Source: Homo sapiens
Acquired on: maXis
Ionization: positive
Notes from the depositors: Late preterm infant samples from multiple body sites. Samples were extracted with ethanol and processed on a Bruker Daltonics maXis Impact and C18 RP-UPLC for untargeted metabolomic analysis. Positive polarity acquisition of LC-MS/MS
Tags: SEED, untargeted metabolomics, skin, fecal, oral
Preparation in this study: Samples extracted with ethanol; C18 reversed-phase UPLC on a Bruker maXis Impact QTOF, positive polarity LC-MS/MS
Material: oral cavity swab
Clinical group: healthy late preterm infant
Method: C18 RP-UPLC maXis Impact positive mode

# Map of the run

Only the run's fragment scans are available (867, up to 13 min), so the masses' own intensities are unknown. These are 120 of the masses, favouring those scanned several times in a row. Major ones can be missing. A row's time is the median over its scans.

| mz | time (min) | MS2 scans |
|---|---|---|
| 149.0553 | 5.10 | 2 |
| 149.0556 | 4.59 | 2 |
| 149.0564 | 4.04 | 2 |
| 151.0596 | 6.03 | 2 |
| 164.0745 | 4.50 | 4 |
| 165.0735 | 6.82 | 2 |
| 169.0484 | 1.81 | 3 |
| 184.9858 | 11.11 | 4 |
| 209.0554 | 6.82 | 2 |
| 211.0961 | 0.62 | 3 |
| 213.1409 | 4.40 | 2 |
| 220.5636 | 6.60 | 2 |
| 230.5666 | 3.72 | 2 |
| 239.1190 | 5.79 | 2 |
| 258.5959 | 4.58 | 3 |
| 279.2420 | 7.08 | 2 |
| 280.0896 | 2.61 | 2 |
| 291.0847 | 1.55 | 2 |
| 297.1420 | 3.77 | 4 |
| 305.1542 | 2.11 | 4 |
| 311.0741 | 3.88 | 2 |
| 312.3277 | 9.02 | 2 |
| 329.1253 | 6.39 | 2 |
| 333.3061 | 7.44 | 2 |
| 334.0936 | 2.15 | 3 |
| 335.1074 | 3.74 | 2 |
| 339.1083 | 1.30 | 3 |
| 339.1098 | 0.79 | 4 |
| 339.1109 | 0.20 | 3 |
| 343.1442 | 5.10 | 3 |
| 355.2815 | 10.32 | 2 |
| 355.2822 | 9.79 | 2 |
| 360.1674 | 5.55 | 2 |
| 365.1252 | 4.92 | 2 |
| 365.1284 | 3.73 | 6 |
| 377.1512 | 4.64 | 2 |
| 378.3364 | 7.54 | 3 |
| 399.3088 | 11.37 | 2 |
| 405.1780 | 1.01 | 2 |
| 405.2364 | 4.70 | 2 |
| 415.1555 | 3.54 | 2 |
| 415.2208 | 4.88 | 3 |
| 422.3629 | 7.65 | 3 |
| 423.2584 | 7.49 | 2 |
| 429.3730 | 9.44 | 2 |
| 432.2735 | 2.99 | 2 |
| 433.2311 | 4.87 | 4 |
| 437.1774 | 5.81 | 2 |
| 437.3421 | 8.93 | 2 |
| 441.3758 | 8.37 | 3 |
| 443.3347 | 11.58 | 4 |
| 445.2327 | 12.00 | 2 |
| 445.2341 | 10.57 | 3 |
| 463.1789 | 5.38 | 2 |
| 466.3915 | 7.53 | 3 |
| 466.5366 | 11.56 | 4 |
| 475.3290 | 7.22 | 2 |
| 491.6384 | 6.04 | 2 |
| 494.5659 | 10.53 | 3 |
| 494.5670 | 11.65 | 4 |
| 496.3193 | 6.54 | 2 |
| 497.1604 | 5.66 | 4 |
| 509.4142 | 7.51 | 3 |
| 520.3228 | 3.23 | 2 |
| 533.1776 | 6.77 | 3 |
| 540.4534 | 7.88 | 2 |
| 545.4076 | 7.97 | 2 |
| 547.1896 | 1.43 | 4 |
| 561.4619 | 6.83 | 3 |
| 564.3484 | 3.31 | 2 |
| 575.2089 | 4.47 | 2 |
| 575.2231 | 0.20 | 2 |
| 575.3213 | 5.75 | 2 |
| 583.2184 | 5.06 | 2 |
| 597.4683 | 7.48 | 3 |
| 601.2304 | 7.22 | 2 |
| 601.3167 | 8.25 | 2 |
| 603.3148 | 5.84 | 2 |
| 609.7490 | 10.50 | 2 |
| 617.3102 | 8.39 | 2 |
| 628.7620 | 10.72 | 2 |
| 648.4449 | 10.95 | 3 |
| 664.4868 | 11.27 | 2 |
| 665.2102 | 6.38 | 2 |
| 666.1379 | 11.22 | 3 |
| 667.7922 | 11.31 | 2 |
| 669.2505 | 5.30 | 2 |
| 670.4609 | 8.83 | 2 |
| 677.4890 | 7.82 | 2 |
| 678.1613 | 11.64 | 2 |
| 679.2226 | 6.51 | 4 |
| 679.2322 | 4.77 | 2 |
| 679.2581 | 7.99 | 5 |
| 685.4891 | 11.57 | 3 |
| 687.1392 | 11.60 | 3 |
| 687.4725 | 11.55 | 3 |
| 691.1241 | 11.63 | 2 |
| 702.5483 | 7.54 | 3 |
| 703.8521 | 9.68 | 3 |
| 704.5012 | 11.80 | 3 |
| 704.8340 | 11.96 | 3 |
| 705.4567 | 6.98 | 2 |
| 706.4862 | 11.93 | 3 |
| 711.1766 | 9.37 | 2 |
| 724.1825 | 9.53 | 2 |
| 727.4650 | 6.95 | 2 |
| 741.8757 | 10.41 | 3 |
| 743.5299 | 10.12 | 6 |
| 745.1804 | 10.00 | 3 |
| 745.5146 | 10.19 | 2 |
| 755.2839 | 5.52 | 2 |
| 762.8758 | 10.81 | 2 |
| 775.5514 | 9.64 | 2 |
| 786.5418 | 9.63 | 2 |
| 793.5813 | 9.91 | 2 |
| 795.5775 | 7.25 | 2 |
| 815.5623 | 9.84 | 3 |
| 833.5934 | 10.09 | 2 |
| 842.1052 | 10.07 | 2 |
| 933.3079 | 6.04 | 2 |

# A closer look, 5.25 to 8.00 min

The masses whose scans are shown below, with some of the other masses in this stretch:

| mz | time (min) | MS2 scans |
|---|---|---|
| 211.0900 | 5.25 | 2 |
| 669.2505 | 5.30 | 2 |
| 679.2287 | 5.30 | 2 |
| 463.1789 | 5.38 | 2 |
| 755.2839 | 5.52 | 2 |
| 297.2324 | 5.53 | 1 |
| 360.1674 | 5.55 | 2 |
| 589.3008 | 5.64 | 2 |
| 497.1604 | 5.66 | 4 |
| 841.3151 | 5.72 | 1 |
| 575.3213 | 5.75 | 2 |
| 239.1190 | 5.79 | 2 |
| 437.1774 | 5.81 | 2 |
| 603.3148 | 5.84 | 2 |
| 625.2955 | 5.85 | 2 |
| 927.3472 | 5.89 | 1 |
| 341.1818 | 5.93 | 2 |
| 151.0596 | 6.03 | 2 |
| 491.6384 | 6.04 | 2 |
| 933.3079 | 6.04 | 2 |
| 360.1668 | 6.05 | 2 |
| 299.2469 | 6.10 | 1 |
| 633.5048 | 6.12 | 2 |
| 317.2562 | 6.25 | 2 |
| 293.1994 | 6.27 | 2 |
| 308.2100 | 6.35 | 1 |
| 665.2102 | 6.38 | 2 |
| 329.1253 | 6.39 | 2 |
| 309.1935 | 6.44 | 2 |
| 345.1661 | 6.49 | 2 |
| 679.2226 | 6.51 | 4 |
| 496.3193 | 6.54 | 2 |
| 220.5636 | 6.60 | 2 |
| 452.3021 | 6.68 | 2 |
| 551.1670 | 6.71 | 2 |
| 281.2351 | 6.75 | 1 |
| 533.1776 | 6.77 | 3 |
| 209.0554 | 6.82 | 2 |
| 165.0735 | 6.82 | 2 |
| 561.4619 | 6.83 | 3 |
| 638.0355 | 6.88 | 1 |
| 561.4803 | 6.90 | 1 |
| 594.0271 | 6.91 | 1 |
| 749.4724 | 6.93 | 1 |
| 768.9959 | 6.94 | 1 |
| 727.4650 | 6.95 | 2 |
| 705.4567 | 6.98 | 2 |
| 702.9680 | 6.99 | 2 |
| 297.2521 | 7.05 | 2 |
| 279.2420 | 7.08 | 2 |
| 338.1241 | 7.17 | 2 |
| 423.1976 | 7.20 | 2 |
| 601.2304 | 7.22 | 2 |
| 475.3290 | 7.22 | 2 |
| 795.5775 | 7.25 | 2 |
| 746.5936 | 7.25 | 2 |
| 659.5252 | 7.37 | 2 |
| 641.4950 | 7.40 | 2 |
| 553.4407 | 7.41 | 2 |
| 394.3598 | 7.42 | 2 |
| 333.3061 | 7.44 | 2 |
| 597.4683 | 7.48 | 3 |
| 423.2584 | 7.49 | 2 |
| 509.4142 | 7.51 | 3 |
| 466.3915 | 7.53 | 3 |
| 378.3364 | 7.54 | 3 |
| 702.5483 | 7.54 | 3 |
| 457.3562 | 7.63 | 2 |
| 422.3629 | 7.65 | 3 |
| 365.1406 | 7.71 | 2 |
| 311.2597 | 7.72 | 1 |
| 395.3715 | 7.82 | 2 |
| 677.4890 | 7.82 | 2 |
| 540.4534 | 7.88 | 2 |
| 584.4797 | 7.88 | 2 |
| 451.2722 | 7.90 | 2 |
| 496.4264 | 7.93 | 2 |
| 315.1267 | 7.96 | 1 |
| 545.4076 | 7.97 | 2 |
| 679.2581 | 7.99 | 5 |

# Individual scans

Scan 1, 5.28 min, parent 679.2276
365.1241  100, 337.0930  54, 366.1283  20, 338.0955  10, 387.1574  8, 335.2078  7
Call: Candidate ion formulas, none certain: C32H39O16+, score 0.33.

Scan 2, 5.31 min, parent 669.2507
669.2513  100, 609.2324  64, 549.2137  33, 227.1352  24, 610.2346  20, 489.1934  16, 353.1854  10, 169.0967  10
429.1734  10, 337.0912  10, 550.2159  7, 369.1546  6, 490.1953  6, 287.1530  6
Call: Precursor loses C2H4O2 to 609.2324.

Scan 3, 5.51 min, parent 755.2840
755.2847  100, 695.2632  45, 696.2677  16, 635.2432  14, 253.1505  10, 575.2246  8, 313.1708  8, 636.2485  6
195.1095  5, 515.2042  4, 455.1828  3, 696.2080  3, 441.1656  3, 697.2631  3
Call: Precursor loses C2H4O2 to 695.2632, C6H12O6 to 575.2246.

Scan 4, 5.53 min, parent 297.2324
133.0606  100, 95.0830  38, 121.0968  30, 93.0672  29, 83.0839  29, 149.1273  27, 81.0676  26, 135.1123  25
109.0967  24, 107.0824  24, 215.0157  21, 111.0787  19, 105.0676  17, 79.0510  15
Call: Low-mass fragments fit 149.1273 C6H17N2O2+, 83.0839 C6H11+.

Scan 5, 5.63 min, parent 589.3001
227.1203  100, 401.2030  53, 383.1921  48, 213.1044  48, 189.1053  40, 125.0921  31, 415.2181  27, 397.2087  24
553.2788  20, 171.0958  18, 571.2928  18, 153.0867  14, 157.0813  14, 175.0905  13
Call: Precursor loses H2O to 571.2928, 2 H2O to 553.2788.

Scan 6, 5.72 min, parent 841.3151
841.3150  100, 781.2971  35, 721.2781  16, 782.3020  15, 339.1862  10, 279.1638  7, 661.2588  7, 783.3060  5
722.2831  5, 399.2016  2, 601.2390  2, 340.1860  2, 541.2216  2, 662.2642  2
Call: Precursor loses C2H4O2 to 781.2971, C6H12O6 to 661.2588.

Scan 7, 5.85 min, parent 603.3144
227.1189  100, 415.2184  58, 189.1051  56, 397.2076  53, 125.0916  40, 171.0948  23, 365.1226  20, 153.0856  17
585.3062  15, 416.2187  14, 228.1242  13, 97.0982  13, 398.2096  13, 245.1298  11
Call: Precursor loses H2O to 585.3062.

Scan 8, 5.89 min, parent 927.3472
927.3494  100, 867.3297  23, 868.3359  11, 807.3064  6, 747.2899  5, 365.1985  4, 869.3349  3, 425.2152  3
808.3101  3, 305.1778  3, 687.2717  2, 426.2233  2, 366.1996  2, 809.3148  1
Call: Precursor loses C2H4O2 to 867.3297, C6H12O6 to 747.2899.

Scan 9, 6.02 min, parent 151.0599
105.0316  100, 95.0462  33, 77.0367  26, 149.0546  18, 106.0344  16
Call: C6H7N4O+; most likely C6H6N4O as [M+H]+. No structure assigned. A better scan would help confirm this.

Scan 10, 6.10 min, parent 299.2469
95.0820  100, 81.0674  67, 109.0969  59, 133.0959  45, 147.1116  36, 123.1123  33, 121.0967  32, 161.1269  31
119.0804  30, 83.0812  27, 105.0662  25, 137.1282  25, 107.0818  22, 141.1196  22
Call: Unassigned.

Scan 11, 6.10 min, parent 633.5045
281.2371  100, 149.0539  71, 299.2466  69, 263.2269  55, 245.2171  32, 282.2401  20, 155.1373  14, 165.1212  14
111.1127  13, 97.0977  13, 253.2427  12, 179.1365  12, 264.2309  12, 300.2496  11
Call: Unknown.

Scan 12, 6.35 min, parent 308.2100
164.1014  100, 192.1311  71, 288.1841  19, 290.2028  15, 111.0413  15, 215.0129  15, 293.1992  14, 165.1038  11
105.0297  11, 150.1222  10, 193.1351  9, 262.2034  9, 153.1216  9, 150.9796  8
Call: Low-mass fragments fit 150.1222 C5H16N3O2+.

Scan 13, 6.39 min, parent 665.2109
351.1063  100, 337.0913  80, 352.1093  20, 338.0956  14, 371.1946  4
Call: Candidate ion formulas, none certain: C31H37O16+, score 0.46.

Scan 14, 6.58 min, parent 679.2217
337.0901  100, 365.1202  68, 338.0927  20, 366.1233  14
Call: Candidate ion formulas, none certain: C32H39O16+, score 0.30; C27H39N2O18+, score 0.12; C39H35O11+, score 0.10.

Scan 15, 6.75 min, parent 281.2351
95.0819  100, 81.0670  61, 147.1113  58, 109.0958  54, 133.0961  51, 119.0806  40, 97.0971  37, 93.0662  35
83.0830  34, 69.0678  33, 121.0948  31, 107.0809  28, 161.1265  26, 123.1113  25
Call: Unknown.

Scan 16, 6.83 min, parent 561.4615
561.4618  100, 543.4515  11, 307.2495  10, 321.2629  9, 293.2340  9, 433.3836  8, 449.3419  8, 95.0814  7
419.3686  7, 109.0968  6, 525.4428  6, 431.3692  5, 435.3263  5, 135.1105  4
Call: Candidate ion formulas, none certain: C32H66O5P+, score 0.24. Precursor loses H2O to 543.4515, 2 H2O to 525.4428.

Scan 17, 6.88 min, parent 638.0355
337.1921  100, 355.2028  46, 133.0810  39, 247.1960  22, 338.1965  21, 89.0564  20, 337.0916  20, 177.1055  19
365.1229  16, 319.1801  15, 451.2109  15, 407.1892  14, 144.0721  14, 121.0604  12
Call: No confident match or formula.

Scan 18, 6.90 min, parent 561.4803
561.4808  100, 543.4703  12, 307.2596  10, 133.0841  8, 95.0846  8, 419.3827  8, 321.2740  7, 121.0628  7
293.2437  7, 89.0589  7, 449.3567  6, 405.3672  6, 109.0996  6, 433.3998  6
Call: Precursor loses H2O to 543.4703. Low-mass fragments fit 89.0589 C4H9O2+.

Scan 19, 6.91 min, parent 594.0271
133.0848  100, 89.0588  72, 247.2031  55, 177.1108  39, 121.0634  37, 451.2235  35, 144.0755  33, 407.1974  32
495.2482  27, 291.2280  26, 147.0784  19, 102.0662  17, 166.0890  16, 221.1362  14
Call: Low-mass fragments fit 89.0588 C4H9O2+.

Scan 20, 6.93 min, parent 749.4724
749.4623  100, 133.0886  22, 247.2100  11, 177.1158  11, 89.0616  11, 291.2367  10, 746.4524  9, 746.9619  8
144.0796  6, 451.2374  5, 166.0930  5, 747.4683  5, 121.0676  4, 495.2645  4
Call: Low-mass fragments fit 89.0616 C4H9O2+.

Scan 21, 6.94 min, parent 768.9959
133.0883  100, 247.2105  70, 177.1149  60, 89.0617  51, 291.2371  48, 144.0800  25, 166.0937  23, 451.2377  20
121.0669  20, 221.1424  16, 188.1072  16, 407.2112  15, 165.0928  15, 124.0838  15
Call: Low-mass fragments fit 89.0617 C4H9O2+.

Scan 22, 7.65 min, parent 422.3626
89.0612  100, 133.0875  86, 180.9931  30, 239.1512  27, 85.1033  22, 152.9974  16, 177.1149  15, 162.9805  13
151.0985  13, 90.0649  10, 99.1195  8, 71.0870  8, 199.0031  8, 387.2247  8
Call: Low-mass fragments fit 89.0612 C4H9O2+, 71.0870 C5H11+.

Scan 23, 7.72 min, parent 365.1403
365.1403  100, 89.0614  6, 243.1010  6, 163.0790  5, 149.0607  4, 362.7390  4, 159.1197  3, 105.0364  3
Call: C20H22NaO5+; most likely C20H22O5 as [M+Na]+. No structure assigned. Likely class: Benzene and substituted derivatives. A better scan would help confirm this.
Peak assignments: m/z 149.0607 C9H9O2+; m/z 365.1403 precursor
Candidates for C20H22O5 [M+Na]+, with the chance of each: Di(propylene glycol) dibenzoate, CC(COCC(C)OC(=O)c1ccccc1)OC(=O)c1ccccc1 (0.23); 2-(2-benzoyloxypropoxy)propyl benzoate, CC(COC(=O)c1ccccc1)OCC(C)OC(=O)c1ccccc1 (0.16); 3-(3-benzoyloxypropoxy)propyl benzoate, O=C(OCCCOCCCOC(=O)c1ccccc1)c1ccccc1 (0.12); 2-(1-benzoyloxypropan-2-yloxy)propyl benzoate, CC(COC(=O)c1ccccc1)OC(C)COC(=O)c1ccccc1 (0.05); none of these (0.44)

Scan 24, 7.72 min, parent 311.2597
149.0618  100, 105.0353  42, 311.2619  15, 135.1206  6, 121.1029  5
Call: Candidate ion formulas, none certain: C19H35O3+, score 0.63. Assuming C19H35O3+: peaks explained: 121.1029 C9H13+, 105.0353 C7H5O+.

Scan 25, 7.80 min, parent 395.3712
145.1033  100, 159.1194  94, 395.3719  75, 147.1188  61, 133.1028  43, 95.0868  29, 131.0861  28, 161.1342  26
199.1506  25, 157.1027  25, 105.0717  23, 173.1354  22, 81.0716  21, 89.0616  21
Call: C29H47+; most likely C29H50O2 as [M+H-2H2O]+. No structure assigned. Likely class: Steroids and steroid derivatives.
Peak assignments: m/z 81.0716 C6H9+; m/z 95.0868 C7H11+; m/z 105.0717 C8H9+; m/z 131.0861 C10H11+; m/z 133.1028 C10H13+; m/z 145.1033 C11H13+; m/z 147.1188 C11H15+; m/z 157.1027 C12H13+; m/z 161.1342 C12H17+; m/z 199.1506 C15H19+ loss of C14H28; m/z 395.3719 precursor

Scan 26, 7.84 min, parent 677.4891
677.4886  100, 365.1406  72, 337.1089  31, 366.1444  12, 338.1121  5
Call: Best ion formula, uncertain: C34H70NaO11+. Another ion of the same compound would help confirm this.

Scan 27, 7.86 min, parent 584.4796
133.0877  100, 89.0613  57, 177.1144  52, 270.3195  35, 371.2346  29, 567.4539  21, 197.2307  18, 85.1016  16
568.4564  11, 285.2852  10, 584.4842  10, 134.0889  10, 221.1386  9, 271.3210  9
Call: Best ion formula, uncertain: C30H66NO9+. A better scan would help confirm this.
Peak assignments: m/z 85.1016 C6H13+; m/z 89.0613 C4H9O2+; m/z 133.0877 C6H13O3+; m/z 221.1386 C10H21O5+; m/z 567.4539 C30H63O9+ loss of NH3

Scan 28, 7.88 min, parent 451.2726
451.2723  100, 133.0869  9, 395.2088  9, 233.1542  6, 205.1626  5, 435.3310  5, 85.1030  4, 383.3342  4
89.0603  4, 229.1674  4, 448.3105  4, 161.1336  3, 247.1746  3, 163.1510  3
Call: Best ion formula, uncertain: C23H40NaO7+. Another ion of the same compound would help confirm this.
Peak assignments: m/z 85.1030 C6H13+; m/z 89.0603 C4H9O2+; m/z 133.0869 C6H13O3+; m/z 161.1336 C12H17+; m/z 395.2088 C19H32NaO7+ loss of C4H8; m/z 451.2723 precursor

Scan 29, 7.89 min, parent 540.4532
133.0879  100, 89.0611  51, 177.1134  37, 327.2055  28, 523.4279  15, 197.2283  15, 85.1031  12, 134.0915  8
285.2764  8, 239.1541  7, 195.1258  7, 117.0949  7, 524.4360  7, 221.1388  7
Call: Best ion formula, uncertain: C28H62NO8+. A better scan would help confirm this.
Peak assignments: m/z 85.1031 C6H13+; m/z 197.2283 C14H29+; m/z 285.2764 C18H37O2+; m/z 327.2055 C14H31O8+
Candidates for C28H58O8 [M+NH4]+, with the chance of each: CCCCCCCCCCCCCCOCCOCCOCCOCCOCCOCCOCCO (0.30); none of these (0.70)

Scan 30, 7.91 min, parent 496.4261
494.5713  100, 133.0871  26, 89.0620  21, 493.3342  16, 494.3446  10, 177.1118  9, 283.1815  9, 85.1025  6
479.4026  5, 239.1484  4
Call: Best ion formula, uncertain: C26H58NO7+. A better scan would help confirm this. Some main peaks are unassigned, so the spectrum may be mixed.

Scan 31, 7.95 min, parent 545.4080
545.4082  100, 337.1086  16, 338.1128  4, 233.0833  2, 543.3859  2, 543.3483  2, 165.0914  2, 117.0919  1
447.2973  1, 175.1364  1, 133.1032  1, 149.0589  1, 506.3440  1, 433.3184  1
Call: Best ion formula, uncertain: C28H58NaO8+. Another ion of the same compound would help confirm this.

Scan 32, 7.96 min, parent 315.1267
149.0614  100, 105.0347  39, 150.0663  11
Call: [M+H]+ of C18H18O5; probably Diethylene glycol dibenzoate, O=C(OCCOCCOC(=O)c1ccccc1)c1ccccc1 or a near isomer.
Peak assignments: m/z 105.0347 C7H5O+; m/z 149.0614 C9H9O2+ loss of C9H10O3
Candidates for C18H18O5 [M+H]+, with the chance of each: Diethylene glycol dibenzoate, O=C(OCCOCCOC(=O)c1ccccc1)c1ccccc1 (0.45); none of these (0.55)

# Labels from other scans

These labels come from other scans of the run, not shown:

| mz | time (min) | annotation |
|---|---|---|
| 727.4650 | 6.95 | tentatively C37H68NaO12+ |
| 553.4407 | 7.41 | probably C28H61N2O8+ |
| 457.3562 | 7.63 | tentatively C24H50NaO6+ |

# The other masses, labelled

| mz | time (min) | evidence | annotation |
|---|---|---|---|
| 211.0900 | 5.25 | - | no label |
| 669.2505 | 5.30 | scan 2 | no label |
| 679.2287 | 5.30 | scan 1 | no label |
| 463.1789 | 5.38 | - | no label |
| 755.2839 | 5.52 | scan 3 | no label |
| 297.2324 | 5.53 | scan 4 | no label |
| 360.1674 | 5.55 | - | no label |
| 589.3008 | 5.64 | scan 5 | no label |
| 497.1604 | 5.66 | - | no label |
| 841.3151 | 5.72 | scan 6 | no label |
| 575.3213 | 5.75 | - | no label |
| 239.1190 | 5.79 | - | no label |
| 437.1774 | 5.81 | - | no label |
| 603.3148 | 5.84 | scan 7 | no label |
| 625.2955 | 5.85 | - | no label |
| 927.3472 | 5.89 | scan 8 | no label |
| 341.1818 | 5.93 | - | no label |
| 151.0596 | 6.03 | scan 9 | probably C6H6N4O [M+H]+ |
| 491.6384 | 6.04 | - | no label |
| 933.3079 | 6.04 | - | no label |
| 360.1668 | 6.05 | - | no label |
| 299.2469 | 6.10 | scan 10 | no label |
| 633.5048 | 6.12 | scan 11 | no label |
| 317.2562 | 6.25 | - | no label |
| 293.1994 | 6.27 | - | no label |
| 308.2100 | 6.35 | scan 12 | no label |
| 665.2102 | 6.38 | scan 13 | no label |
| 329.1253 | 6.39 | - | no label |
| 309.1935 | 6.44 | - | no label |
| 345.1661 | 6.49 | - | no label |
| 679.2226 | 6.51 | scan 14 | no label |
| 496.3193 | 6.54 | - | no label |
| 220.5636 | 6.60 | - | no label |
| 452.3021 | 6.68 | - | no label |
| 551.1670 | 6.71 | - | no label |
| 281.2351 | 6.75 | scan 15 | no label |
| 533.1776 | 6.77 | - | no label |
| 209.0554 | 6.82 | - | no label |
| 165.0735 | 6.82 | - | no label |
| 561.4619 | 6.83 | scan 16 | no label |
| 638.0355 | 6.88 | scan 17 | no label |
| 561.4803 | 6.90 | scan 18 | no label |
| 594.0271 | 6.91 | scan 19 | no label |
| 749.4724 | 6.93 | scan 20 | no label |
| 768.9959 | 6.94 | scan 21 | no label |
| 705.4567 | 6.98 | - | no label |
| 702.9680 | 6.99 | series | likely a PEG-type polymer or detergent, in a series with steps of C2H4O |
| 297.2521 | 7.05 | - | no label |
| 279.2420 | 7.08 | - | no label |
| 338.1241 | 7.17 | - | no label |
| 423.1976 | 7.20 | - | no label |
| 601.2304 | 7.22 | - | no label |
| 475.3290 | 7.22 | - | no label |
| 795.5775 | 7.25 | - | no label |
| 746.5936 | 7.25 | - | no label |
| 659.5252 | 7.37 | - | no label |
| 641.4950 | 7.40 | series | likely a PEG-type polymer or detergent, in a series with steps of C2H4O |
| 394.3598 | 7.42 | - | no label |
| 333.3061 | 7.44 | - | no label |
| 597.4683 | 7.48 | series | likely a PEG-type polymer or detergent, in a series with steps of C2H4O |
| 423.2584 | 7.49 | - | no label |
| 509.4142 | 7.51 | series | likely a PEG-type polymer or detergent, in a series with steps of C2H4O |
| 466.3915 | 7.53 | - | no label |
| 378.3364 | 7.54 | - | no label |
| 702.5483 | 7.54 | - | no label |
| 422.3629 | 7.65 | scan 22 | no label |
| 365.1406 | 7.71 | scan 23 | probably C20H22O5 [M+Na]+ |
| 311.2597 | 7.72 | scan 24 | no label |
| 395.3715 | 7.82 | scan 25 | probably C29H50O2 [M+H-2H2O]+ |
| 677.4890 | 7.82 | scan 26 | tentatively C34H70NaO11+ |
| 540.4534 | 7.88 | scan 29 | tentatively C28H62NO8+, in a PEG-type series, so probably a contaminant |
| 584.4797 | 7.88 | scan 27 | tentatively C30H66NO9+, in a PEG-type series, so probably a contaminant |
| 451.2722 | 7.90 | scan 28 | tentatively C23H40NaO7+ |
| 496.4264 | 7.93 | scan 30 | tentatively C26H58NO7+ (the spectrum may be mixed), in a PEG-type series, so probably a contaminant |
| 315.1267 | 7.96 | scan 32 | likely Diethylene glycol dibenzoate or an isomer, C18H18O5 [M+H]+, usually a lab contaminant |
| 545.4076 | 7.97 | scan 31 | tentatively C28H58NaO8+ |
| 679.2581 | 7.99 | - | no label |